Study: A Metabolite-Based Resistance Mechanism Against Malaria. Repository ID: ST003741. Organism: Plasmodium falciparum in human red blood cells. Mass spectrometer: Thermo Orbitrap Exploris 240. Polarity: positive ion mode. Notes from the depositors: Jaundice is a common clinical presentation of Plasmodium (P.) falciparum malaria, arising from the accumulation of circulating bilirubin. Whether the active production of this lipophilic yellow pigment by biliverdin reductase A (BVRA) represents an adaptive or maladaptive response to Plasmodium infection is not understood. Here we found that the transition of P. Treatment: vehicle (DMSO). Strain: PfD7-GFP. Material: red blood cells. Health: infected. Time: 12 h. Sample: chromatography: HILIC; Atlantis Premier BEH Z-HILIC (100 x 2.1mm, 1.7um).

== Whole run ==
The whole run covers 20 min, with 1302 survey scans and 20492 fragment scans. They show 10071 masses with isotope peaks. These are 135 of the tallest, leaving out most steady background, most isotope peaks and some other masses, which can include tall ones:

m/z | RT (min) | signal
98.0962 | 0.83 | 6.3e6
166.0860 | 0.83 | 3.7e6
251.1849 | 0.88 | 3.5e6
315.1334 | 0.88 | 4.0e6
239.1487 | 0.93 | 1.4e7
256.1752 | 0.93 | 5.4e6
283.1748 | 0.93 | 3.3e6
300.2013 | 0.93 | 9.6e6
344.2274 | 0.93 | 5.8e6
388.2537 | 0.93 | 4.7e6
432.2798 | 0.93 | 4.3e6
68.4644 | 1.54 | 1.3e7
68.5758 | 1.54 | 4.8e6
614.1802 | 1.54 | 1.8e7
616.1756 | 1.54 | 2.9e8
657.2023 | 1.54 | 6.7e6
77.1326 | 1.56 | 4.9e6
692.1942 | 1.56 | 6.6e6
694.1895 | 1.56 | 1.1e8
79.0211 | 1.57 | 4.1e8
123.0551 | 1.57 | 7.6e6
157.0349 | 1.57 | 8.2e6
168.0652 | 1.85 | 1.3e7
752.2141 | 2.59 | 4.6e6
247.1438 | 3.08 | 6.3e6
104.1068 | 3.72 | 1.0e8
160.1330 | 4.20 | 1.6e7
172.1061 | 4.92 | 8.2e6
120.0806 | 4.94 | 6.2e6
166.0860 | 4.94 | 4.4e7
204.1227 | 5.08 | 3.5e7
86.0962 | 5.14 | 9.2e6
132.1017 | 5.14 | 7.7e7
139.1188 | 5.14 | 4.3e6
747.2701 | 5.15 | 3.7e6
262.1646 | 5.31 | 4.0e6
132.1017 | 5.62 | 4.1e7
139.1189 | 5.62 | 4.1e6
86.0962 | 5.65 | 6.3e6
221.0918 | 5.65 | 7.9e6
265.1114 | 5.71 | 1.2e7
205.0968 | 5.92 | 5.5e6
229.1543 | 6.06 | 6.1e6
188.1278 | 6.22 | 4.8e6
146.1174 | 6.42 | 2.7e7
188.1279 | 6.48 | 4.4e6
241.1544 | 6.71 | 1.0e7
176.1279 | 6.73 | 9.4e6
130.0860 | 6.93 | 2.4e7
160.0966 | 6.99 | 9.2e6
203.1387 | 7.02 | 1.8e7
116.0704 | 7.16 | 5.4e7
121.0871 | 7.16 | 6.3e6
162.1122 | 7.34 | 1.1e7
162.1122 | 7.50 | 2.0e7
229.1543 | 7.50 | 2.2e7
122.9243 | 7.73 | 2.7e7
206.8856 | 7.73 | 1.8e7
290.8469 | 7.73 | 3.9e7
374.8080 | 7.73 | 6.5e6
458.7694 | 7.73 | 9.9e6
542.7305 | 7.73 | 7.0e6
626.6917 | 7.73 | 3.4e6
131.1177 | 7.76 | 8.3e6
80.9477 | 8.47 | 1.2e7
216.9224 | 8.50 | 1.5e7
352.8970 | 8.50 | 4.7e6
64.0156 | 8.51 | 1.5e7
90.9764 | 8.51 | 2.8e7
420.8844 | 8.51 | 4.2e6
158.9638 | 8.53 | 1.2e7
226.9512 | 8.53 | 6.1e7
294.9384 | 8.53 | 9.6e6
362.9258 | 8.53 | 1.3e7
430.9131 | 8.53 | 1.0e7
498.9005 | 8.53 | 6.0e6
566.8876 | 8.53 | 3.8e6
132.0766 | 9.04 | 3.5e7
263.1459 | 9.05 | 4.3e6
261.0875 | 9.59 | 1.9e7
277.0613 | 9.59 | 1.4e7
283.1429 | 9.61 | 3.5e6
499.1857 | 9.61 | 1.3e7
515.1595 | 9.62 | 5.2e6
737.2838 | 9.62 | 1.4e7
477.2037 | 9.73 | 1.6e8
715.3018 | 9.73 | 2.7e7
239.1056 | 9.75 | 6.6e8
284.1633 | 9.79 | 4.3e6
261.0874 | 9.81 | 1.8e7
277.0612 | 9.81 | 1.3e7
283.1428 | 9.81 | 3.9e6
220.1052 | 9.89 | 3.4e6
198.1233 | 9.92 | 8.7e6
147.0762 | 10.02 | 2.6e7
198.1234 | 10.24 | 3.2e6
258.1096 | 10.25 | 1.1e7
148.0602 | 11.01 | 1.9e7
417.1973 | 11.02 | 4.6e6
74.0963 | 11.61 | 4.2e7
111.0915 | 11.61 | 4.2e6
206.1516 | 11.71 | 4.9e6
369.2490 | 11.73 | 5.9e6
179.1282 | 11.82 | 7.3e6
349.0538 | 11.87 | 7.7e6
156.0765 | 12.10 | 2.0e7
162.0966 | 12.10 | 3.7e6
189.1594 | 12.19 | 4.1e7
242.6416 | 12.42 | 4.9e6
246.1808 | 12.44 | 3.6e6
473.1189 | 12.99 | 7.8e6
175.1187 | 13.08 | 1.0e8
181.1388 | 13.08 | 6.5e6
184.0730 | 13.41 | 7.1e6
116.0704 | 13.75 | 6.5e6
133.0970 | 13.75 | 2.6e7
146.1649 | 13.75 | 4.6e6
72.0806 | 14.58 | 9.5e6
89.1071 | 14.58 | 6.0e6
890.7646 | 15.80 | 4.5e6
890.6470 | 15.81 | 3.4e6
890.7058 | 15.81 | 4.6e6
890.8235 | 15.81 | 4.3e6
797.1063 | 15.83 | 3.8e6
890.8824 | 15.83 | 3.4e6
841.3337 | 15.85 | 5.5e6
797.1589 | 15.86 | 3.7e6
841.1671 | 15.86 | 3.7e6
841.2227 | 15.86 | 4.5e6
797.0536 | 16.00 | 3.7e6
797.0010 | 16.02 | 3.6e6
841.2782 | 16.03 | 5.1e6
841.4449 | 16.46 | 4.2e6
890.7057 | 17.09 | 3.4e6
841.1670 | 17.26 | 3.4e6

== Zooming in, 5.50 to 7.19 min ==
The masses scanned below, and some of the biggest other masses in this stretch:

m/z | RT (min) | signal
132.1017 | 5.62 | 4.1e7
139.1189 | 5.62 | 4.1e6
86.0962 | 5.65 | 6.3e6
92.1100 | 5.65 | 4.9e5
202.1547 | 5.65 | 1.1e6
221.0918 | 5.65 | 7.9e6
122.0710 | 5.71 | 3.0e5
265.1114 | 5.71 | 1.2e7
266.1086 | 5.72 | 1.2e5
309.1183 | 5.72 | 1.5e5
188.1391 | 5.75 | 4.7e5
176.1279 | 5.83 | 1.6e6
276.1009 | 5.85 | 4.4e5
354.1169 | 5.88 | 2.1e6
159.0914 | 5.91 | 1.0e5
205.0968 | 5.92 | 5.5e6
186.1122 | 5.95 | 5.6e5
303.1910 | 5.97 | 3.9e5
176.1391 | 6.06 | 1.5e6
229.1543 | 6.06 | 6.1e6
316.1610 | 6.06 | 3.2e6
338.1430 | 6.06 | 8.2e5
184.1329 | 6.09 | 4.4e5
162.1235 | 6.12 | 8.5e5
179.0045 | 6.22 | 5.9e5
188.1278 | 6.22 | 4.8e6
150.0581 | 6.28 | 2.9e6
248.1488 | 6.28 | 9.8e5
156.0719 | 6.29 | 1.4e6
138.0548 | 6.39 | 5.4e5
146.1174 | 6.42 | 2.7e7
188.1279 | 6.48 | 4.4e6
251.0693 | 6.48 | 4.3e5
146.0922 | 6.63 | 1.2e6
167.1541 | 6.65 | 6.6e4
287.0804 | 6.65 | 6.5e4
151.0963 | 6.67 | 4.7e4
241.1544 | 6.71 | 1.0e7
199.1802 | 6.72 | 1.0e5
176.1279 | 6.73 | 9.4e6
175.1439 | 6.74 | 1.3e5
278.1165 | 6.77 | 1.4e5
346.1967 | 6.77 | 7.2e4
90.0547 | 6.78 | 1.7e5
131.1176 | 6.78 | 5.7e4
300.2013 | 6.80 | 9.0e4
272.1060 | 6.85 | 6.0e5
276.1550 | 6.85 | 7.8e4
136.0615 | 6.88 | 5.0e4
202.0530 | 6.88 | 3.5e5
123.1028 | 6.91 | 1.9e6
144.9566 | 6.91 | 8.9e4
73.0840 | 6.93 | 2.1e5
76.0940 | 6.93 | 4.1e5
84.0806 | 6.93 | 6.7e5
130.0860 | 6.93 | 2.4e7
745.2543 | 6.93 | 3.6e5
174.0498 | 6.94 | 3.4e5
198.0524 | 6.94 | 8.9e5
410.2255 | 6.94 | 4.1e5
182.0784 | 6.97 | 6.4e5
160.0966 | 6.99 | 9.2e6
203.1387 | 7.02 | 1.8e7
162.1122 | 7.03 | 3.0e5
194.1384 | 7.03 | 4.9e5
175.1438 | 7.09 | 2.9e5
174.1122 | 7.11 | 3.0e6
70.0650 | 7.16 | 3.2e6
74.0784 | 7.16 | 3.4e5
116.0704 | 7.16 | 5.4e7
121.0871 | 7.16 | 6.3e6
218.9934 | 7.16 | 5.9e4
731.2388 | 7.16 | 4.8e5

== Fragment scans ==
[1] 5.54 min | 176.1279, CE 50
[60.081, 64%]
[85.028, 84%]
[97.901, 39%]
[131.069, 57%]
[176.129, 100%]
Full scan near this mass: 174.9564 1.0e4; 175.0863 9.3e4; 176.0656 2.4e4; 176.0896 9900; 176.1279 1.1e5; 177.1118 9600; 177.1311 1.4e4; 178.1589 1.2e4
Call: Likely formula C8H17NO3 ([M+H]+, ion C8H18NO3+).
Peak assignments:
  60.081: C3H10N+
  85.028: C4H5O2+
  176.129: precursor

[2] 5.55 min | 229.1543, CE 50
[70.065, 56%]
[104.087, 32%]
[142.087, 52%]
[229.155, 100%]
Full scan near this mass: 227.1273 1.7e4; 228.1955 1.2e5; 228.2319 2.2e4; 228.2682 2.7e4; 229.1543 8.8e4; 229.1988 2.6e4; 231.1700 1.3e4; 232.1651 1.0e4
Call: Best ion formula, uncertain: C11H21N2O3+. Class: Carboxylic acids and derivatives.
Peak assignments:
  70.065: C4H8N+
  142.087: C7H12NO2+ loss of C4H9NO
  229.155: precursor

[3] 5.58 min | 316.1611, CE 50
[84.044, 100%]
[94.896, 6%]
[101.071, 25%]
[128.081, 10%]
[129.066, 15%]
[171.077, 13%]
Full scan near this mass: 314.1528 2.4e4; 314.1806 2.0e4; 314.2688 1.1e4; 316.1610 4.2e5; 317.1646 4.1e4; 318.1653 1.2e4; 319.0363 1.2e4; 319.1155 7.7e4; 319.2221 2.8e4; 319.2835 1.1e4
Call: Likely N2-Acetyl-glutaminyl-glutamamide, CC(=O)NC(CCC(N)=O)C(=O)NC(CCC(N)=O)C(N)=O or a close isomer (C12H21N5O5, [M+H]+). Class: Carboxylic acids and derivatives.
Peak assignments:
  84.044: C4H6NO+
  101.071: C4H9N2O+
  128.081: C5H10N3O+
  129.066: C5H9N2O2+
  171.077: C7H11N2O3+

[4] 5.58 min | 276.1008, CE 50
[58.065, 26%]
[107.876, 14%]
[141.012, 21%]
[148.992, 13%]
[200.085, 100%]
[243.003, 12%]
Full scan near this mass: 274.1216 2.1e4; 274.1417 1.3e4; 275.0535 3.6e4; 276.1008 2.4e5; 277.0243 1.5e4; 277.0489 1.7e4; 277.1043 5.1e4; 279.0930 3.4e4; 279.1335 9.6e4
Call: Formula candidates: C10H18N3O4S+, score 0.65. If right, neutral C10H17N3O4S, [M+H]+. Assuming C10H18N3O4S+: peaks explained: 200.085 C8H14N3OS+, 141.012 C5H5N2OS+, 58.065 C3H8N+.

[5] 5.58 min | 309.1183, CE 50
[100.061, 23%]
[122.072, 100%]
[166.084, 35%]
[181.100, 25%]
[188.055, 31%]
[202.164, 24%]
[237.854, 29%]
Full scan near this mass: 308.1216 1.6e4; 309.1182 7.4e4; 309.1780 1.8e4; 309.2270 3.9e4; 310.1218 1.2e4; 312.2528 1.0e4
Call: Small ions: 122.072 C6H8N3+. Formula candidates: C13H17N4O5+, score 0.10.

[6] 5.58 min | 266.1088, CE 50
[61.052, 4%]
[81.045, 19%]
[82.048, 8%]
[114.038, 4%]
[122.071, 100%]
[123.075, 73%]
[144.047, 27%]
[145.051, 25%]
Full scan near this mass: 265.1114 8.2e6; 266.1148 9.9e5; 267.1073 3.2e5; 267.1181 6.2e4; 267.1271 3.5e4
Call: Small ions: 145.051 C7H5N4+, 122.071 C6H8N3+, 81.045 C4H5N2+. The spectrum may be mixed.

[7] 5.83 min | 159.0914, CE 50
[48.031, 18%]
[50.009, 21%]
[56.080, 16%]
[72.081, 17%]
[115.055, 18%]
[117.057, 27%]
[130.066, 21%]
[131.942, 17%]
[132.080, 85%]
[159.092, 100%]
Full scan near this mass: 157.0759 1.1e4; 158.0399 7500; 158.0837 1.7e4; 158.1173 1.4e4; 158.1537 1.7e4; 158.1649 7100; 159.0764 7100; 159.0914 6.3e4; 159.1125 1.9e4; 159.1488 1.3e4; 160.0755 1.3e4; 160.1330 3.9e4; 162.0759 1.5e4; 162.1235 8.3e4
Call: Likely formula C10H10N2 ([M+H]+, ion C10H11N2+).
Peak assignments:
  115.055: C9H7+ loss of CH4N2
  117.057: C8H7N+•
  130.066: C9H8N+ loss of CH3N
  132.080: C9H10N+ loss of HCN
  159.092: precursor

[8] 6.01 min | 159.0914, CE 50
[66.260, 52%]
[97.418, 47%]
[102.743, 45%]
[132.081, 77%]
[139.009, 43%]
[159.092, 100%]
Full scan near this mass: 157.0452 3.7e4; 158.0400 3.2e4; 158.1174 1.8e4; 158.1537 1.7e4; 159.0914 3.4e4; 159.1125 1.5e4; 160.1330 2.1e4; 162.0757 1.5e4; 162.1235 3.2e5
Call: The ion is C10H11N2+. This scan alone may not settle the call. Some main peaks are unassigned, so the spectrum may be mixed.

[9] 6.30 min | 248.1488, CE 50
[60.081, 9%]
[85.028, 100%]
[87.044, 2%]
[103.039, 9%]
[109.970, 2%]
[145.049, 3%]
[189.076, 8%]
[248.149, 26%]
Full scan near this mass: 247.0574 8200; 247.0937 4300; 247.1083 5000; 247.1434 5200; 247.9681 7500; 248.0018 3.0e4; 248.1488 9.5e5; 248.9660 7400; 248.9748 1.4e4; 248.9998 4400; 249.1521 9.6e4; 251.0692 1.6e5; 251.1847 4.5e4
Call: [M+H]+ of CAR 4:0;O, C11H21NO5 (rule-based lipid annotation).
Peak assignments:
  60.081: C3H10N+
  85.028: C4H5O2+
  103.039: C4H7O3+
  189.076: C8H13O5+ loss of C3H9N
  248.149: precursor

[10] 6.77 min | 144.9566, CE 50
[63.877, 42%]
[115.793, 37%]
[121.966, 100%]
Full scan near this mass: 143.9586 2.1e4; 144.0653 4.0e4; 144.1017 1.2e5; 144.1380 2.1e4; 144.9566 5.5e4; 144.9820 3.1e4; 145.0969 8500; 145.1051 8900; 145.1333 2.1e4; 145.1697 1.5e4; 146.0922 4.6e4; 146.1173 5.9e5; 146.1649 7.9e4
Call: Reads as inorganic or metal-containing ion. This scan alone may not settle the call. The spectrum may be mixed.

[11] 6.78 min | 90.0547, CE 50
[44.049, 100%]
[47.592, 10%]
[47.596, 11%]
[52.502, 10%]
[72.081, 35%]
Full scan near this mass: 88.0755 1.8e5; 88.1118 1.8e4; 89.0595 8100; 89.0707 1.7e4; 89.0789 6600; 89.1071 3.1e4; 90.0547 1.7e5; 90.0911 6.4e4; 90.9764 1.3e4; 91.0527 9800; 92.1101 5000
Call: Tentatively Alanine, CC(N)C(=O)O (C3H7NO2, [M+H]+). Class: Carboxylic acids and derivatives.
Peak assignments:
  44.049: C2H6N+ loss of CH2O2
Possible structures for C3H7NO2 [M+H]+ (probability):
  Alanine, CC(N)C(=O)O (51%)
  Sarcosine, CNCC(=O)O (13%)
  other (36%)

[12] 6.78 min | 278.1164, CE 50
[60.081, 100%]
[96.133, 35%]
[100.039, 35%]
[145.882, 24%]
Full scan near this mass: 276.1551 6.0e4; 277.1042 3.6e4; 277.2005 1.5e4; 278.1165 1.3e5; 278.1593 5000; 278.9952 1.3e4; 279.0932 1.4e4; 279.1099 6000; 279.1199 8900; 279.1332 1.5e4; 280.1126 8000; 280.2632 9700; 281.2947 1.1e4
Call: Best ion formula, uncertain: C10H20N3O4S+. This scan alone may not settle the call.
Peak assignments:
  60.081: C3H10N+
  100.039: C4H6NO2+

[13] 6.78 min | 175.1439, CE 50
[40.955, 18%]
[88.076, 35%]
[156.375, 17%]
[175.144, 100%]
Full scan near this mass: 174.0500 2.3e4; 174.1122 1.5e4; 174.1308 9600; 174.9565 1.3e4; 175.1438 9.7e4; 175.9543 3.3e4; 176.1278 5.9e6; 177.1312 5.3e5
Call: The ion is C8H19N2O2+. This scan alone may not settle the call.

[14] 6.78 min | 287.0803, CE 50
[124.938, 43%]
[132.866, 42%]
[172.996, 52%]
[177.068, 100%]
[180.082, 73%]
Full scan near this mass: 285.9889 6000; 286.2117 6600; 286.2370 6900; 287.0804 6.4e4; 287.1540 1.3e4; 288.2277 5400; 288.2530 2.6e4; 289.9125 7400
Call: The ion is C9H21O6P2+. This scan alone may not settle the call.

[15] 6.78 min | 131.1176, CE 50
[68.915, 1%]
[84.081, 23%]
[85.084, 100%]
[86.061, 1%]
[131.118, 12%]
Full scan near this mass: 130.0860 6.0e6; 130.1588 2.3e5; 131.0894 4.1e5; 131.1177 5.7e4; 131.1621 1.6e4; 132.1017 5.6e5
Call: Best ion formula, uncertain: C6H15N2O+. Some main peaks are unassigned, so the spectrum may be mixed. The spectrum may be mixed.

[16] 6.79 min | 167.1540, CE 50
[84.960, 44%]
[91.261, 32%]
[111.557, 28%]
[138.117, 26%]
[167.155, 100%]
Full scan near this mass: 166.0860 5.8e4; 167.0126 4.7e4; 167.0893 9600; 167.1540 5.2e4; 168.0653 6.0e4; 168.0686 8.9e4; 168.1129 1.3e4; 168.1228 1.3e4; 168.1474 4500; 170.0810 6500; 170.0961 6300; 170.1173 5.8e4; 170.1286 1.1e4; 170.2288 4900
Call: Best ion formula, uncertain: C10H19N2+. Another ion of the same compound would help confirm this. Some main peaks are unassigned, so the spectrum may be mixed. The spectrum may be mixed.

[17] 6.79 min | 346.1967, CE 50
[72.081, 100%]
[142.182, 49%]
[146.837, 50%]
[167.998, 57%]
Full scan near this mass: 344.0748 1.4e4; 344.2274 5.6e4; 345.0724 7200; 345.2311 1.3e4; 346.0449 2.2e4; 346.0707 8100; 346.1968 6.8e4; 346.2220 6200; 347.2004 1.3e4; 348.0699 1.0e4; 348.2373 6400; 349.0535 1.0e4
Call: Best ion formula, uncertain: C15H28N3O6+. This scan alone may not settle the call. Some main peaks are unassigned, so the spectrum may be mixed.

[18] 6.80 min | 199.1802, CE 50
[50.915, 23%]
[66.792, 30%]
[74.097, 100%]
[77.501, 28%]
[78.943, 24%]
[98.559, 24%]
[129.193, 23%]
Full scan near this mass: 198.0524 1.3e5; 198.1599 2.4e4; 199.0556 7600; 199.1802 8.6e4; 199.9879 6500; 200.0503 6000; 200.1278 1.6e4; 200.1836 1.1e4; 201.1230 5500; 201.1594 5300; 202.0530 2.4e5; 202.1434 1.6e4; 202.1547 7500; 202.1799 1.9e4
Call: The ion is C11H23N2O+. Some main peaks are unassigned, so the spectrum may be mixed.

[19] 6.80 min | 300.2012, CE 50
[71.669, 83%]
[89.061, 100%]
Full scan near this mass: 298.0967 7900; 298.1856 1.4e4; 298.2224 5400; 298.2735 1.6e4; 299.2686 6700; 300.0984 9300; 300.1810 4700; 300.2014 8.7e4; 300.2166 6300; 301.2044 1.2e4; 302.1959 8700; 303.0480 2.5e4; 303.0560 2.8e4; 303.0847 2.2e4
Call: Best ion formula, uncertain: C12H30NO7+. Another ion of the same compound would help confirm this.
Peak assignments:
  89.061: C4H9O2+

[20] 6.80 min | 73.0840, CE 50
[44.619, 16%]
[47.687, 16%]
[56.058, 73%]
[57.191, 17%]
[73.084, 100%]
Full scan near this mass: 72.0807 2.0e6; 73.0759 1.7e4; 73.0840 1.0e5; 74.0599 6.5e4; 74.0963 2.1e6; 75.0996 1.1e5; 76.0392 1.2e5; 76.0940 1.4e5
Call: The ion is C4H10N+. The selected precursor is its M+1 isotope peak.

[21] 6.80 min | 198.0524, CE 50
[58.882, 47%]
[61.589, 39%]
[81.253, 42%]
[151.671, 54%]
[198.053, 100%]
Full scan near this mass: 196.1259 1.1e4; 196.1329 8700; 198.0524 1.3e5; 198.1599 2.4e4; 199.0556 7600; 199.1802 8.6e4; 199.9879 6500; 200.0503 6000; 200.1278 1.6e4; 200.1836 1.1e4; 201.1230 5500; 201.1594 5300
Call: The ion is C7H13KNO3+. Another ion of the same compound would help confirm this. Some main peaks are unassigned, so the spectrum may be mixed.

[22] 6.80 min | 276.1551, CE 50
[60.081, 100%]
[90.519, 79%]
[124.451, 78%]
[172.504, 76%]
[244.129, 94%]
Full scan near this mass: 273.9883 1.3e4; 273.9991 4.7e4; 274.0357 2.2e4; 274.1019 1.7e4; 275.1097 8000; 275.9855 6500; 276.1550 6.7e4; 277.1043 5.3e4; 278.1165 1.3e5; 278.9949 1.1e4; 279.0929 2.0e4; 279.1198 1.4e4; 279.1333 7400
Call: Likely formula C11H21N3O5 ([M+H]+, ion C11H22N3O5+).

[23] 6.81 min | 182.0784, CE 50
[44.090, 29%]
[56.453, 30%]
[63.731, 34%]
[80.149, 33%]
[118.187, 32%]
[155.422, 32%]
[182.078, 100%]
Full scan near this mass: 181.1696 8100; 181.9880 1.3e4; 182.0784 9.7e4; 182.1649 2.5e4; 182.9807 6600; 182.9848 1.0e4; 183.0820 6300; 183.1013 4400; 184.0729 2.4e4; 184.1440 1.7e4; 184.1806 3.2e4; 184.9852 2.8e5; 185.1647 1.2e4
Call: Comes out with scan 21, and together they fit one molecule, C7H13NO3, as [M+K]+ there and [M+Na]+ here. So this ion is probably C7H13NNaO3+.

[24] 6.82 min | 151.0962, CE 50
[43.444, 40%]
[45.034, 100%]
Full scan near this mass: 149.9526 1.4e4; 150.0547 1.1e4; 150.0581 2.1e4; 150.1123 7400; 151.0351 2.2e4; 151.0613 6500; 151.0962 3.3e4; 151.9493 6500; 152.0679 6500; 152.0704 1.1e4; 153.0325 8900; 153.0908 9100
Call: The ion is C6H15O4+. This scan alone may not settle the call.
Peak assignments:
  45.034: C2H5O+
Possible structures for C6H14O4 [M+H]+ (probability):
  Triethylene glycol, OCCOCCOCCO (14%)
  2,4-dimethoxybutane-1,3-diol, COCC(O)C(CO)OC (4%)
  other (82%)

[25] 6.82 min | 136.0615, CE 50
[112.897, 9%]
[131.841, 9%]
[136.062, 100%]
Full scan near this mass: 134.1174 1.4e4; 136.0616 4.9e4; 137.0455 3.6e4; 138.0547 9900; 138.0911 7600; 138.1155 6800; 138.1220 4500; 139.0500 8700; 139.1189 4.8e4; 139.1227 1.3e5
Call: Best ion formula, uncertain: C5H6N5+. This scan alone may not settle the call.

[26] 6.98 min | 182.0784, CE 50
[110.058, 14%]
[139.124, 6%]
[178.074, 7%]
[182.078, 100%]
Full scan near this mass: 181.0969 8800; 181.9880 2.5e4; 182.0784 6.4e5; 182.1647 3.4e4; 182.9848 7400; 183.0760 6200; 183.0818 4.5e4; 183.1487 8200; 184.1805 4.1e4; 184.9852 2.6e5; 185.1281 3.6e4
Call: Appears at about the same time as scan 21, and together they fit one molecule, C7H13NO3, as [M+K]+ there and [M+Na]+ here. The ion is then C7H13NNaO3+.
Peak assignments:
  110.058: C4H9NNaO+ loss of C3H4O2
  182.078: precursor

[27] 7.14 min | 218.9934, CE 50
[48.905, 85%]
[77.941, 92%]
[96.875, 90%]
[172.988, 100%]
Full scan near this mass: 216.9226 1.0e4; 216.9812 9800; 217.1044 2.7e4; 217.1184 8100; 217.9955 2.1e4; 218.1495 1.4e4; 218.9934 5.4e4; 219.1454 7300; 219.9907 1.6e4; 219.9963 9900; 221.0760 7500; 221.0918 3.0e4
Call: Reads as inorganic or metal-containing ion.

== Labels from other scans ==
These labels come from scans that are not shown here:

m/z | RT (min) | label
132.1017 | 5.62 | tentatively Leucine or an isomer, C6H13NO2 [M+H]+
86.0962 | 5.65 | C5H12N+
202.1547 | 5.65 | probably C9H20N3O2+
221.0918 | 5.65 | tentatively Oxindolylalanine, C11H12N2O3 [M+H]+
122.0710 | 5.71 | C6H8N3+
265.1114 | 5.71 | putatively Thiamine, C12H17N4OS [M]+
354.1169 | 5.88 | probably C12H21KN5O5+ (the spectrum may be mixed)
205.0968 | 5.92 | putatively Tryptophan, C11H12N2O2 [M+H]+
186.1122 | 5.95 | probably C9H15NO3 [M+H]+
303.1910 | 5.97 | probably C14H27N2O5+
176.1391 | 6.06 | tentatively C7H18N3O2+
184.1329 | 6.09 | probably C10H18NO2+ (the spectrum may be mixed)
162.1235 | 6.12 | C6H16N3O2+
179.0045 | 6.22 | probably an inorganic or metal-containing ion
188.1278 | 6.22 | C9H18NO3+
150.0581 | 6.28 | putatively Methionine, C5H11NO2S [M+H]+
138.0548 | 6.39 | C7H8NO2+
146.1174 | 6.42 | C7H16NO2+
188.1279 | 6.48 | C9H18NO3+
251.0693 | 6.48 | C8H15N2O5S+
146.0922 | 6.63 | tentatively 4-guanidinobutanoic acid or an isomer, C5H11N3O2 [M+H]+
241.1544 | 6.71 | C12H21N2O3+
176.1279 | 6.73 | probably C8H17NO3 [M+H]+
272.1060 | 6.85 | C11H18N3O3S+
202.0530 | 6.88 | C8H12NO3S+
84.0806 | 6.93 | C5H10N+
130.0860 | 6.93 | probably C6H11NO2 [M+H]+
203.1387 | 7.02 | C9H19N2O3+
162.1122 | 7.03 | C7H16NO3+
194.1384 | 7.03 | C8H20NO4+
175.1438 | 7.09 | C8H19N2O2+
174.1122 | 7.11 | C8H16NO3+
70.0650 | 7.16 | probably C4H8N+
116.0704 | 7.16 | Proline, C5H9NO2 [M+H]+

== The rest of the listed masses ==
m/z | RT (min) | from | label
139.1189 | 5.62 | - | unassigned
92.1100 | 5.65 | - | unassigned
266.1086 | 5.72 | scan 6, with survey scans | probably an isotope peak of 265.1114
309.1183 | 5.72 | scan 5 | unassigned
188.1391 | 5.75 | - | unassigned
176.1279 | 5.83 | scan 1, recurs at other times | probably C8H17NO3 [M+H]+ (perhaps background, or a peak's tail)
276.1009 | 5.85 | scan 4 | unassigned
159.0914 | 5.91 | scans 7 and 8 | probably C10H10N2 [M+H]+
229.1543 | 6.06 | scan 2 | tentatively C11H21N2O3+
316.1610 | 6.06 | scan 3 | likely N2-Acetyl-glutaminyl-glutamamide or an isomer, C12H21N5O5 [M+H]+
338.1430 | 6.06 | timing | probably [M+Na]+ of the molecule that gives 316.1610 (likely N2-Acetyl-glutaminyl-glutamamide or an isomer)
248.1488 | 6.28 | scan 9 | CAR 4:0;O, C11H21NO5 [M+H]+
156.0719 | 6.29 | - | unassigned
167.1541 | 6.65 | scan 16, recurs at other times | tentatively C10H19N2+ (the spectrum may be mixed) (perhaps background, or a peak's tail)
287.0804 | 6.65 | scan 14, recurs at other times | probably C9H21O6P2+ (perhaps background, or a peak's tail)
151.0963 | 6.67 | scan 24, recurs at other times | probably C6H15O4+ (perhaps background, or a peak's tail)
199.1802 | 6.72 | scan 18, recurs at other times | probably C11H23N2O+ (the spectrum may be mixed) (perhaps background, or a peak's tail)
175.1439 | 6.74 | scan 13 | probably C8H19N2O2+
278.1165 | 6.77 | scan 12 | tentatively C10H20N3O4S+
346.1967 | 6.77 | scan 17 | tentatively C15H28N3O6+ (the spectrum may be mixed)
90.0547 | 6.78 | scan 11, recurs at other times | tentatively Alanine, C3H7NO2 [M+H]+ (perhaps background, or a peak's tail)
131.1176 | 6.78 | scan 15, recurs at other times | tentatively C6H15N2O+ (the spectrum may be mixed) (perhaps background, or a peak's tail)
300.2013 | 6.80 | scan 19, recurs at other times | tentatively C12H30NO7+ (perhaps background, or a peak's tail)
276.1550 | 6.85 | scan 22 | probably C11H21N3O5 [M+H]+
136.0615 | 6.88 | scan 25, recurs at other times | tentatively C5H6N5+ (perhaps background, or a peak's tail)
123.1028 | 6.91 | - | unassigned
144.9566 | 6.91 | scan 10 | probably an inorganic or metal-containing ion
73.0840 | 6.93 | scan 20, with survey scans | probably an isotope peak of 72.0806
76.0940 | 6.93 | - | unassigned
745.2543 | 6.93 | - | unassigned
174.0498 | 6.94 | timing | probably [M+2Na-H]+ of the molecule that gives 130.0860 (C6H11NO2)
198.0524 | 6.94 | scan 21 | probably C7H13KNO3+ (the spectrum may be mixed), which with 160.0966 and 182.0784 fits [M+K]+ of C7H13NO3
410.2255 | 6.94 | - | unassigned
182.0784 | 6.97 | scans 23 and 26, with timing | probably [M+Na]+ of the molecule that gives 198.0524 (C7H13NO3)
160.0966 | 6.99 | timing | probably [M+H]+ of the molecule that gives 198.0524 (C7H13NO3)
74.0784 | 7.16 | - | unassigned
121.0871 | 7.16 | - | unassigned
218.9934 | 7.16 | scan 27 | probably an inorganic or metal-containing ion
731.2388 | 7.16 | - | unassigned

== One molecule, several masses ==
- At 6.06 min, 2 masses probably come from one molecule, likely N2-Acetyl-glutaminyl-glutamamide or an isomer (C12H21N5O5): 316.1610 [M+H]+ and 338.1430 [M+Na]+.
- At 6.93 min, 2 masses probably come from one molecule, C6H11NO2: 130.0860 [M+H]+ and 174.0498 [M+2Na-H]+.
- At 6.94 min, 3 masses probably come from one molecule, C7H13NO3: 198.0524 [M+K]+, 160.0966 [M+H]+ and 182.0784 [M+Na]+.